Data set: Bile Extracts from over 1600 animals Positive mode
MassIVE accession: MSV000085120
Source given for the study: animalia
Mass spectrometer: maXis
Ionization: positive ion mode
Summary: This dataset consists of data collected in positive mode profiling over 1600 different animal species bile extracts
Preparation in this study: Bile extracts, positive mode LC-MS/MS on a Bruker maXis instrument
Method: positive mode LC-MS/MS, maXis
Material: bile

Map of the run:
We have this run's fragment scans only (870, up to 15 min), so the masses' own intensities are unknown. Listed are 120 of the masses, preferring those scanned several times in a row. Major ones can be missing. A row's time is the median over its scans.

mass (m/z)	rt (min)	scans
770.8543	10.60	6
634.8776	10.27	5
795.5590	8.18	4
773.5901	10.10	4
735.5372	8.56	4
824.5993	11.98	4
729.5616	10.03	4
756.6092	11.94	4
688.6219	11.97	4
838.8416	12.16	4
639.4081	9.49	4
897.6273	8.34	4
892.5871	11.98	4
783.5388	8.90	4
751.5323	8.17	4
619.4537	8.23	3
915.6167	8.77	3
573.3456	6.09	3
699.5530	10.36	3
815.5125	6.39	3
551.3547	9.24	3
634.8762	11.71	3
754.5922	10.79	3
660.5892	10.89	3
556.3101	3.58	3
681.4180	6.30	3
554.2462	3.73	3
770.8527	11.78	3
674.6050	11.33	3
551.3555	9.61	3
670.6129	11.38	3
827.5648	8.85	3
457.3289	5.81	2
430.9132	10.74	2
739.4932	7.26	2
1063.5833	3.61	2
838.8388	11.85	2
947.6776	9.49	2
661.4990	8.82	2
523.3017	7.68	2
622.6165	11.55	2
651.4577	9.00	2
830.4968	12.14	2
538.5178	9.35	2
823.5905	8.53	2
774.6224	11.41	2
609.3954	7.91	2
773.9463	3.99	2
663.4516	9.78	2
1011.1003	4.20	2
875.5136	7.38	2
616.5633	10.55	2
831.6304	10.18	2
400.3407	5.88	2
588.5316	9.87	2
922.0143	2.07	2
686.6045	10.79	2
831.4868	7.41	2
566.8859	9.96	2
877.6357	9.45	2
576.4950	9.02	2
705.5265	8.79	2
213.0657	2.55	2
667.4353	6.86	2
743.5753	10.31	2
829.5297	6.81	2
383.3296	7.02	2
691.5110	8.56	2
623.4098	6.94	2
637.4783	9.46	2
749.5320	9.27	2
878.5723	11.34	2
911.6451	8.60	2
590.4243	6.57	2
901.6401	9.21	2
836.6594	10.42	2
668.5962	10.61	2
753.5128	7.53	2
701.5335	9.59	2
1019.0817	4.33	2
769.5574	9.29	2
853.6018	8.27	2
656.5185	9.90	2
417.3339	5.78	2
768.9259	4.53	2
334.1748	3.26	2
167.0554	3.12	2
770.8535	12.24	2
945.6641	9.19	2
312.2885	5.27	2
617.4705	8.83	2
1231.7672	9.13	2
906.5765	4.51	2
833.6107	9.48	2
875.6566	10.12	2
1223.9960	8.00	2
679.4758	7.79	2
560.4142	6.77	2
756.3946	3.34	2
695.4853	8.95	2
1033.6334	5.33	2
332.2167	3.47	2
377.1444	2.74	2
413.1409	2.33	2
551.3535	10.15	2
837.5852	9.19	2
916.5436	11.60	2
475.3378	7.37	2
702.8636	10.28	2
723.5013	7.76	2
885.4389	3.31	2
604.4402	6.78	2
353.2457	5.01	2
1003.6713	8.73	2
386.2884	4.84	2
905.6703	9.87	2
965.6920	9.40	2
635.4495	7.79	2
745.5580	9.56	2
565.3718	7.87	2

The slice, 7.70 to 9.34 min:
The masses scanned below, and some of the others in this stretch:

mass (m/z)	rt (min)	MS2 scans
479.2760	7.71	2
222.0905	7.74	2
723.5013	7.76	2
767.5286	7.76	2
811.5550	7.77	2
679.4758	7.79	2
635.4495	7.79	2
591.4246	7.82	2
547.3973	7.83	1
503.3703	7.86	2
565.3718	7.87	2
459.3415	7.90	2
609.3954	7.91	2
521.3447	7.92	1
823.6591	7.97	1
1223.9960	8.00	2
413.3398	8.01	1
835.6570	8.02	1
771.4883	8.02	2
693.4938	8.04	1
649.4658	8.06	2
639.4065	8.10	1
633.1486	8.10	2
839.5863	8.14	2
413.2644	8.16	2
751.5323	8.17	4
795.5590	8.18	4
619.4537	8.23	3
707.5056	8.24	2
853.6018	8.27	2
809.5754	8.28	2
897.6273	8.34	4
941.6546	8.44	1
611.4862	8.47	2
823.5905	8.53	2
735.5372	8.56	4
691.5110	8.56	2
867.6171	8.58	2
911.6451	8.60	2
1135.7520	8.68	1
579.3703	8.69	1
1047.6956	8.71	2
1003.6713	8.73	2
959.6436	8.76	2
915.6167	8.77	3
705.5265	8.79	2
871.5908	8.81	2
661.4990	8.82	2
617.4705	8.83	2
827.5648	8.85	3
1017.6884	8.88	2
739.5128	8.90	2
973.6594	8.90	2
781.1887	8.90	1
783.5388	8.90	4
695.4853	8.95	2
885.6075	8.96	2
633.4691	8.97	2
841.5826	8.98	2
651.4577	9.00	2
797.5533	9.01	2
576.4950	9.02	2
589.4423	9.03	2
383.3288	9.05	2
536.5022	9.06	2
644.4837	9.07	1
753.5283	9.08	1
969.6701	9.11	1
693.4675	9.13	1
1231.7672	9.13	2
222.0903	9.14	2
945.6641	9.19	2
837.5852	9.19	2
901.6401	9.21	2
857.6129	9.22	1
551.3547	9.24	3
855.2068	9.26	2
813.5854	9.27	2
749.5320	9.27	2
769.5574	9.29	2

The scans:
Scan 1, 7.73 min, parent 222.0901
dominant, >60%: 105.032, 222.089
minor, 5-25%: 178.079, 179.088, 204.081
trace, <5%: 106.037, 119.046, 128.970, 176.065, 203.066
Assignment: C15H12NO+; most likely C15H11NO as [M+H]+. No structure assigned. A better scan would help confirm this.
Peak formulas, by exact mass:
  105.032 = C7H5O+
  204.081 = C15H10N+
  222.089 = C15H12NO+ (precursor)
Possible structures for C15H11NO [M+H]+ (probability):
  0.43 2,5-Diphenyloxazole, c1ccc(-c2cnc(-c3ccccc3)o2)cc1
  0.07 3-phenylisochromen-1-imine, N=c1oc(-c2ccccc2)cc2ccccc12
  0.07 3-oxo-2,3-diphenylpropanenitrile, N#CC(C(=O)c1ccccc1)c1ccccc1
  0.43 something else

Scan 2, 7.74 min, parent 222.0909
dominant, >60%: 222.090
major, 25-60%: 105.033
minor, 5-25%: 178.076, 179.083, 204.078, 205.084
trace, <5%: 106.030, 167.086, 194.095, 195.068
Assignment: C15H12NO+; most likely C15H11NO as [M+H]+. No structure assigned.
Peak formulas, by exact mass:
  105.033 = C7H5O+
  167.086 = C13H11+
  179.083 = C14H11+
  194.095 = C14H12N+
  204.078 = C15H10N+
  222.090 = C15H12NO+ (precursor)
Possible structures for C15H11NO [M+H]+ (probability):
  0.29 2,5-Diphenyloxazole, c1ccc(-c2cnc(-c3ccccc3)o2)cc1
  0.07 3-phenylisochromen-1-imine, N=c1oc(-c2ccccc2)cc2ccccc12
  0.07 3-oxo-2,3-diphenylpropanenitrile, N#CC(C(=O)c1ccccc1)c1ccccc1
  0.57 something else

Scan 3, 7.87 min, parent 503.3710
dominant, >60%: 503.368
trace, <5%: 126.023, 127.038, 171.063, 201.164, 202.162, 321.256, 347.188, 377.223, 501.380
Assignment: Tentative composition C31H51O5+.

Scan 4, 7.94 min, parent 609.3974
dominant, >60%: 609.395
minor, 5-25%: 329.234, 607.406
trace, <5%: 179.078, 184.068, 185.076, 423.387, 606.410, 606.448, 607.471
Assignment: Tentative composition C30H59NO9P+. What was isolated is the M+1 isotope of that ion.

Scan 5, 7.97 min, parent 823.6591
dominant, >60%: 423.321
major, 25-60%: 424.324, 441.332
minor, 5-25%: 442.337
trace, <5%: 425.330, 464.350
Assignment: Composition C54H88NaO4+; not identified further.

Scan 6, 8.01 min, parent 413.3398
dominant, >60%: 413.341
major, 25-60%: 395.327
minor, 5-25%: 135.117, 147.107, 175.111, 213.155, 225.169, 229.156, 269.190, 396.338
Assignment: Tentative composition C28H45O2+.

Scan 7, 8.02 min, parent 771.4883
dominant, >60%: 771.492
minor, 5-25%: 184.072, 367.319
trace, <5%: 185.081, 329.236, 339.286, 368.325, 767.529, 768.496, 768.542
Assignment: Tentatively the lipid PS 34:5 (C40H68NO10P, [M+NH4]+). A better scan would help confirm this.
Peak formulas, by exact mass:
  184.072 = C5H15NO4P+
  185.081 = C9H13O4+
  339.286 = C21H39O3+
  771.492 = C40H72N2O10P+ (precursor)

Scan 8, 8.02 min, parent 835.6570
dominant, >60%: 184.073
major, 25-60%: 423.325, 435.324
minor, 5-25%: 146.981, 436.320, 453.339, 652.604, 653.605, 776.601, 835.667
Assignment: Tentative composition C47H93N2NaO6P+. A better scan would help confirm this.

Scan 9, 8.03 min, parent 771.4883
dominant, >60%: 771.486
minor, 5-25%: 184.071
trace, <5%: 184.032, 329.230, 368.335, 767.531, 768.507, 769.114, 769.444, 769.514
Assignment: Tentatively the lipid PS 34:5 (C40H68NO10P, [M+NH4]+).
Peak formulas, by exact mass:
  184.071 = C5H15NO4P+
  329.230 = C18H33O5+
  771.486 = C40H72N2O10P+ (precursor)

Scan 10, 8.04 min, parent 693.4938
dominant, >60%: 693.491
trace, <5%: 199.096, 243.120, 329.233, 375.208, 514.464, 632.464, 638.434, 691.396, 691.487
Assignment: Tentative composition C38H70NaO9+. Another ion of the same compound would help confirm this.

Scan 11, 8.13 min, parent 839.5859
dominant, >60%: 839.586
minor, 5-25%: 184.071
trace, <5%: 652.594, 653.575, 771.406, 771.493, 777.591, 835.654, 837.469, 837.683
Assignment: Tentative composition C46H84N2O9P+.
Peak formulas, by exact mass:
  184.071 = C5H15NO4P+
  839.586 = C46H84N2O9P+ (precursor)

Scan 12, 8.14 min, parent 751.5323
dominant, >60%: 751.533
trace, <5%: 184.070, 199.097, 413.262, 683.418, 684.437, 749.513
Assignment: Tentative composition C42H76N2O7P+. A better scan would help confirm this.

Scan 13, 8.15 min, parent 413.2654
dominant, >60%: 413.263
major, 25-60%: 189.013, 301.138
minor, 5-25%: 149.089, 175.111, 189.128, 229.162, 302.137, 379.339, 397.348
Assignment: [M+Na]+ of C24H38O4; a weak lead is Dioctyl Phthalate, CCCCCCCCOC(=O)c1ccccc1C(=O)OCCCCCCCC or something close to it.
Peak formulas, by exact mass:
  175.111 = C12H15O+
  189.013 = C8H6NaO4+
  189.128 = C13H17O+
  301.138 = C16H22NaO4+
  413.263 = C24H38NaO4+ (precursor)

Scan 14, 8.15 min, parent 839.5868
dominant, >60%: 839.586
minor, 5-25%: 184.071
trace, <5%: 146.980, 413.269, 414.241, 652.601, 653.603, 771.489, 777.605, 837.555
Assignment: Tentatively the lipid PC 38:6;O (C46H80NO9P, [M+NH4]+). A better scan would help confirm this.
Peak formulas, by exact mass:
  184.071 = C5H15NO4P+
  652.601 = C44H78NO2+
  839.586 = C46H84N2O9P+ (precursor)

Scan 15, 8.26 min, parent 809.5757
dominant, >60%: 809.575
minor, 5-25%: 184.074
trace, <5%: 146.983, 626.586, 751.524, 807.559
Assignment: Tentative composition C45H82N2O8P+. A better scan would help confirm this.
Peak formulas, by exact mass:
  146.983 = C4H4O4P+
  626.586 = C42H76NO2+
  751.524 = C43H76O8P+
  809.575 = C45H82N2O8P+ (precursor)

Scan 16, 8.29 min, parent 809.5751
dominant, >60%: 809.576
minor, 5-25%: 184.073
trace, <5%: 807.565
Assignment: Tentative composition C45H82N2O8P+. A better scan would help confirm this.
Peak formulas, by exact mass:
  184.073 = C5H15NO4P+
  809.576 = C45H82N2O8P+ (precursor)

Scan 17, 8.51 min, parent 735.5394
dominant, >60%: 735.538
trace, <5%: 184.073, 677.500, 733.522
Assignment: Probably SM 37:6;O2, C42H75N2O6P, as [M+H]+.
Peak formulas, by exact mass:
  677.500 = C39H70N2O5P+
  735.538 = C42H76N2O6P+ (precursor)

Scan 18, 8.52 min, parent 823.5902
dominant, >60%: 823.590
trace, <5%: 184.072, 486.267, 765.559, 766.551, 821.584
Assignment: Tentative composition C46H84N2O8P+.
Peak formulas, by exact mass:
  184.072 = C5H15NO4P+
  823.590 = C46H84N2O8P+ (precursor)

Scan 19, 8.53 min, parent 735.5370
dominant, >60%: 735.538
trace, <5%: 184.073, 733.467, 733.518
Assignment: Tentatively the lipid SM 37:6;O2 (C42H75N2O6P, [M+H]+). A better scan would help confirm this.
Peak formulas, by exact mass:
  184.073 = C5H15NO4P+
  735.538 = C42H76N2O6P+ (precursor)

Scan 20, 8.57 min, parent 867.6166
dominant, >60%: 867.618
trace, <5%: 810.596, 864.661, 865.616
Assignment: Tentative composition C48H88N2O9P+. A better scan would help confirm this.

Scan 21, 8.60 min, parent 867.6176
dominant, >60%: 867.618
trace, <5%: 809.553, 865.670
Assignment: Tentatively the lipid PC 40:6;O (C48H84NO9P, [M+NH4]+). A better scan would help confirm this.

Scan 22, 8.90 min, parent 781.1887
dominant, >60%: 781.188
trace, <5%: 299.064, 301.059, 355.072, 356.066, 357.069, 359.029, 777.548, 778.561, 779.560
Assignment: Likely siloxane background ion. A better scan would help confirm this.

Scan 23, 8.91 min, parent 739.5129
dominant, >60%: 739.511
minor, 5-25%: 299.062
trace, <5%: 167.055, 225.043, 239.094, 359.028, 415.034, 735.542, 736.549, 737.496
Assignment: Likely siloxane background ion.

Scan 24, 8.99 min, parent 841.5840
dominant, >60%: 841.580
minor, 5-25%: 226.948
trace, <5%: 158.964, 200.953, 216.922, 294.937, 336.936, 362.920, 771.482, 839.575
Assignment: Tentative composition C47H83N2NaO7P+. Another ion of the same compound would help confirm this.

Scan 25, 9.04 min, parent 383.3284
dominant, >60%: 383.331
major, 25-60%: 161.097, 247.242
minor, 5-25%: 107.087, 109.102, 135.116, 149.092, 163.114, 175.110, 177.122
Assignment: Tentative composition C27H43O+.

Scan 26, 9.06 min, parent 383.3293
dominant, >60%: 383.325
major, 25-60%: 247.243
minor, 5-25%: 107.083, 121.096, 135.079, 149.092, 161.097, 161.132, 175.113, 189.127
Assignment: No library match. No confident formula. By mass alone: 161.132 C12H17+.

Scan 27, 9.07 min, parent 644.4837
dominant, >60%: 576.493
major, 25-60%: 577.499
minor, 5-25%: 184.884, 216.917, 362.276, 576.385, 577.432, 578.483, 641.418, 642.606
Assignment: Tentative composition C37H67NNaO6+. Another ion of the same compound would help confirm this.

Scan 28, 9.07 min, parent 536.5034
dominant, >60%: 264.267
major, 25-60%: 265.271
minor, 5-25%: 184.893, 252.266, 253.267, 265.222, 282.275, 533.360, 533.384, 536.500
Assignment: ceramide; Cer 18:1;O2/16:1; C34H65NO3; [M+H]+.
Peak formulas, by exact mass:
  252.266 = C17H34N+
  264.267 = C18H34N+
  282.275 = C18H36NO+
  536.500 = C34H66NO3+ (precursor)

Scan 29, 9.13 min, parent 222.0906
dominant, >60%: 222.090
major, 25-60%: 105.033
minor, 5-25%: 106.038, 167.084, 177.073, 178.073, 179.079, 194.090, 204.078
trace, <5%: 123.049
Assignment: Tentative composition C15H12NO+. The call may need more than this one scan.
Peak formulas, by exact mass:
  105.033 = C7H5O+
  167.084 = C13H11+
  204.078 = C15H10N+
  222.090 = C15H12NO+ (precursor)
Possible structures for C15H11NO [M+H]+ (probability):
  0.26 2,5-Diphenyloxazole, c1ccc(-c2cnc(-c3ccccc3)o2)cc1
  0.04 3-phenylisochromen-1-imine, N=c1oc(-c2ccccc2)cc2ccccc12
  0.04 3-oxo-2,3-diphenylpropanenitrile, N#CC(C(=O)c1ccccc1)c1ccccc1
  0.66 something else

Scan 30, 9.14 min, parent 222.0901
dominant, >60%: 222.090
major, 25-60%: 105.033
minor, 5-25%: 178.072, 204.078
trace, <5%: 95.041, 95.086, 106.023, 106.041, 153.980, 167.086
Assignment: Composition C15H12NO+; not identified further. A better scan would help confirm this.
Peak formulas, by exact mass:
  105.033 = C7H5O+
  167.086 = C13H11+
  222.090 = C15H12NO+ (precursor)

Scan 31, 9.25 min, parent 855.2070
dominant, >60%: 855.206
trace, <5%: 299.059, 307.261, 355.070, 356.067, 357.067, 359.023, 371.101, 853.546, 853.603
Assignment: Likely siloxane background ion.

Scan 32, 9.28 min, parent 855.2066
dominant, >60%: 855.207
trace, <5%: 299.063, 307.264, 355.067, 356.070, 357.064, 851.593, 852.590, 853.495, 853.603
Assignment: Tentative composition C42H40NaO18+. A better scan would help confirm this.

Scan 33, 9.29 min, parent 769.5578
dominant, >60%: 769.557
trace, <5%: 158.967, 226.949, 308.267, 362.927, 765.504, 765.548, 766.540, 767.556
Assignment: Tentative composition C43H79NO8P+. What was isolated is the M+1 isotope of that ion.

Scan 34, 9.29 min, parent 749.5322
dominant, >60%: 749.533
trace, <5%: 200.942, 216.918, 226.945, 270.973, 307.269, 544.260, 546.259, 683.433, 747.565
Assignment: Tentative composition C42H78KO8+. Another ion of the same compound would help confirm this.

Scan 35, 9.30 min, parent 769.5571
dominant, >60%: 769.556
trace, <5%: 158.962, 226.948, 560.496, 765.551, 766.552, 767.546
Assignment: Tentative composition C43H79NO8P+. What was isolated is the M+1 isotope of that ion.

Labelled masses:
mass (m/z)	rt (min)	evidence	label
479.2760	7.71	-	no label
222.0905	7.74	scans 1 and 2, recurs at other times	probably C15H11NO [M+H]+ (perhaps background, or a peak's tail)
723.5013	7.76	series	likely an ethoxylated polymer, one of a series 44.026 Da apart in neutral mass
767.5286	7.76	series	likely an ethoxylated polymer, one of a series 44.026 Da apart in neutral mass
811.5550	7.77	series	likely an ethoxylated polymer, one of a series 44.026 Da apart in neutral mass
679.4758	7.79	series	likely an ethoxylated polymer, one of a series 44.026 Da apart in neutral mass
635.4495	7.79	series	likely an ethoxylated polymer, one of a series 44.026 Da apart in neutral mass
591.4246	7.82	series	likely an ethoxylated polymer, one of a series 44.026 Da apart in neutral mass
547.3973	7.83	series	likely an ethoxylated polymer, one of a series 44.026 Da apart in neutral mass
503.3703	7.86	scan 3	tentatively C31H51O5+, in a PEG-type series, so probably a contaminant
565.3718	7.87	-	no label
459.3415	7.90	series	likely an ethoxylated polymer, one of a series 44.026 Da apart in neutral mass
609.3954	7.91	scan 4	perhaps an isotope peak of C30H59NO9P+
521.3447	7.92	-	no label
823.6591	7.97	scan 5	C54H88NaO4+
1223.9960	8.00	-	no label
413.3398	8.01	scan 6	tentatively C28H45O2+
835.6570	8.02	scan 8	tentatively C47H93N2NaO6P+
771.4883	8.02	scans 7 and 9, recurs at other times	tentatively PS 34:5, C40H68NO10P [M+NH4]+ (perhaps background, or a peak's tail)
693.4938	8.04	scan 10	tentatively C38H70NaO9+
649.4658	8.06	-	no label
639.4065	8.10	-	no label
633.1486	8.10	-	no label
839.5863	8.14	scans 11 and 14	tentatively PC 38:6;O, C46H80NO9P [M+NH4]+
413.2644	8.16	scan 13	tentatively Dioctyl Phthalate or an isomer, C24H38O4 [M+Na]+, usually a lab contaminant
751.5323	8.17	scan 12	tentatively C42H76N2O7P+
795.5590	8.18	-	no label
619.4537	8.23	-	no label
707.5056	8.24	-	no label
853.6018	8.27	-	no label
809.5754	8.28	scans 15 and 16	tentatively C45H82N2O8P+
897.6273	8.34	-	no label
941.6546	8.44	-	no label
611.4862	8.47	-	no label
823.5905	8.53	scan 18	tentatively C46H84N2O8P+
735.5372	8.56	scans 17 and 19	likely SM 37:6;O2, C42H75N2O6P [M+H]+
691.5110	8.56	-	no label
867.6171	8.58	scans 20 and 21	tentatively PC 40:6;O, C48H84NO9P [M+NH4]+
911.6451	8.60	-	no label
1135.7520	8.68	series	likely an ethoxylated polymer, one of a series 44.026 Da apart in neutral mass
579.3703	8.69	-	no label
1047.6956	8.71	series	likely an ethoxylated polymer, one of a series 44.026 Da apart in neutral mass
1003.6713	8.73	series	likely an ethoxylated polymer, one of a series 44.026 Da apart in neutral mass
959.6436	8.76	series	likely an ethoxylated polymer, one of a series 44.026 Da apart in neutral mass
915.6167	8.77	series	likely an ethoxylated polymer, one of a series 44.026 Da apart in neutral mass
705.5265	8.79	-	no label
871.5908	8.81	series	likely an ethoxylated polymer, one of a series 44.026 Da apart in neutral mass
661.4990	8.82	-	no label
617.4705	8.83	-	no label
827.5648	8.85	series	likely an ethoxylated polymer, one of a series 44.026 Da apart in neutral mass
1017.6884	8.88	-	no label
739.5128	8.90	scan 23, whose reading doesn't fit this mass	likely an ethoxylated polymer, one of a series 44.026 Da apart in neutral mass
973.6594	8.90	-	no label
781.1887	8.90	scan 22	probably a siloxane background ion
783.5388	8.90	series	likely an ethoxylated polymer, one of a series 44.026 Da apart in neutral mass
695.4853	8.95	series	likely an ethoxylated polymer, one of a series 44.026 Da apart in neutral mass
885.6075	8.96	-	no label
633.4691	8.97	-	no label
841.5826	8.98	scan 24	tentatively C47H83N2NaO7P+
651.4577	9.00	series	likely an ethoxylated polymer, one of a series 44.026 Da apart in neutral mass
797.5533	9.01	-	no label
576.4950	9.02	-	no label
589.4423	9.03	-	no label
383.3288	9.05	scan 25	tentatively C27H43O+
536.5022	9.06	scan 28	Cer 18:1;O2/16:1, C34H65NO3 [M+H]+
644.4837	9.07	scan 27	tentatively C37H67NNaO6+
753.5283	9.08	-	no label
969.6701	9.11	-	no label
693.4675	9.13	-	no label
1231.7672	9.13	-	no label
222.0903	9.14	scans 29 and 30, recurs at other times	tentatively C15H12NO+ (perhaps background, or a peak's tail)
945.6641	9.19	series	likely an ethoxylated polymer, one of a series 44.026 Da apart in neutral mass
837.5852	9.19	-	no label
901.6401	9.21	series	likely an ethoxylated polymer, one of a series 44.026 Da apart in neutral mass
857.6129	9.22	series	likely an ethoxylated polymer, one of a series 44.026 Da apart in neutral mass
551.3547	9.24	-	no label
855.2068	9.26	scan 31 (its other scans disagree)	probably a siloxane background ion
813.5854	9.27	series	likely an ethoxylated polymer, one of a series 44.026 Da apart in neutral mass
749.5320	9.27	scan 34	tentatively C42H78KO8+
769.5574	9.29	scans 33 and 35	perhaps an isotope peak of C43H79NO8P+, in a PEG-type series, so probably a contaminant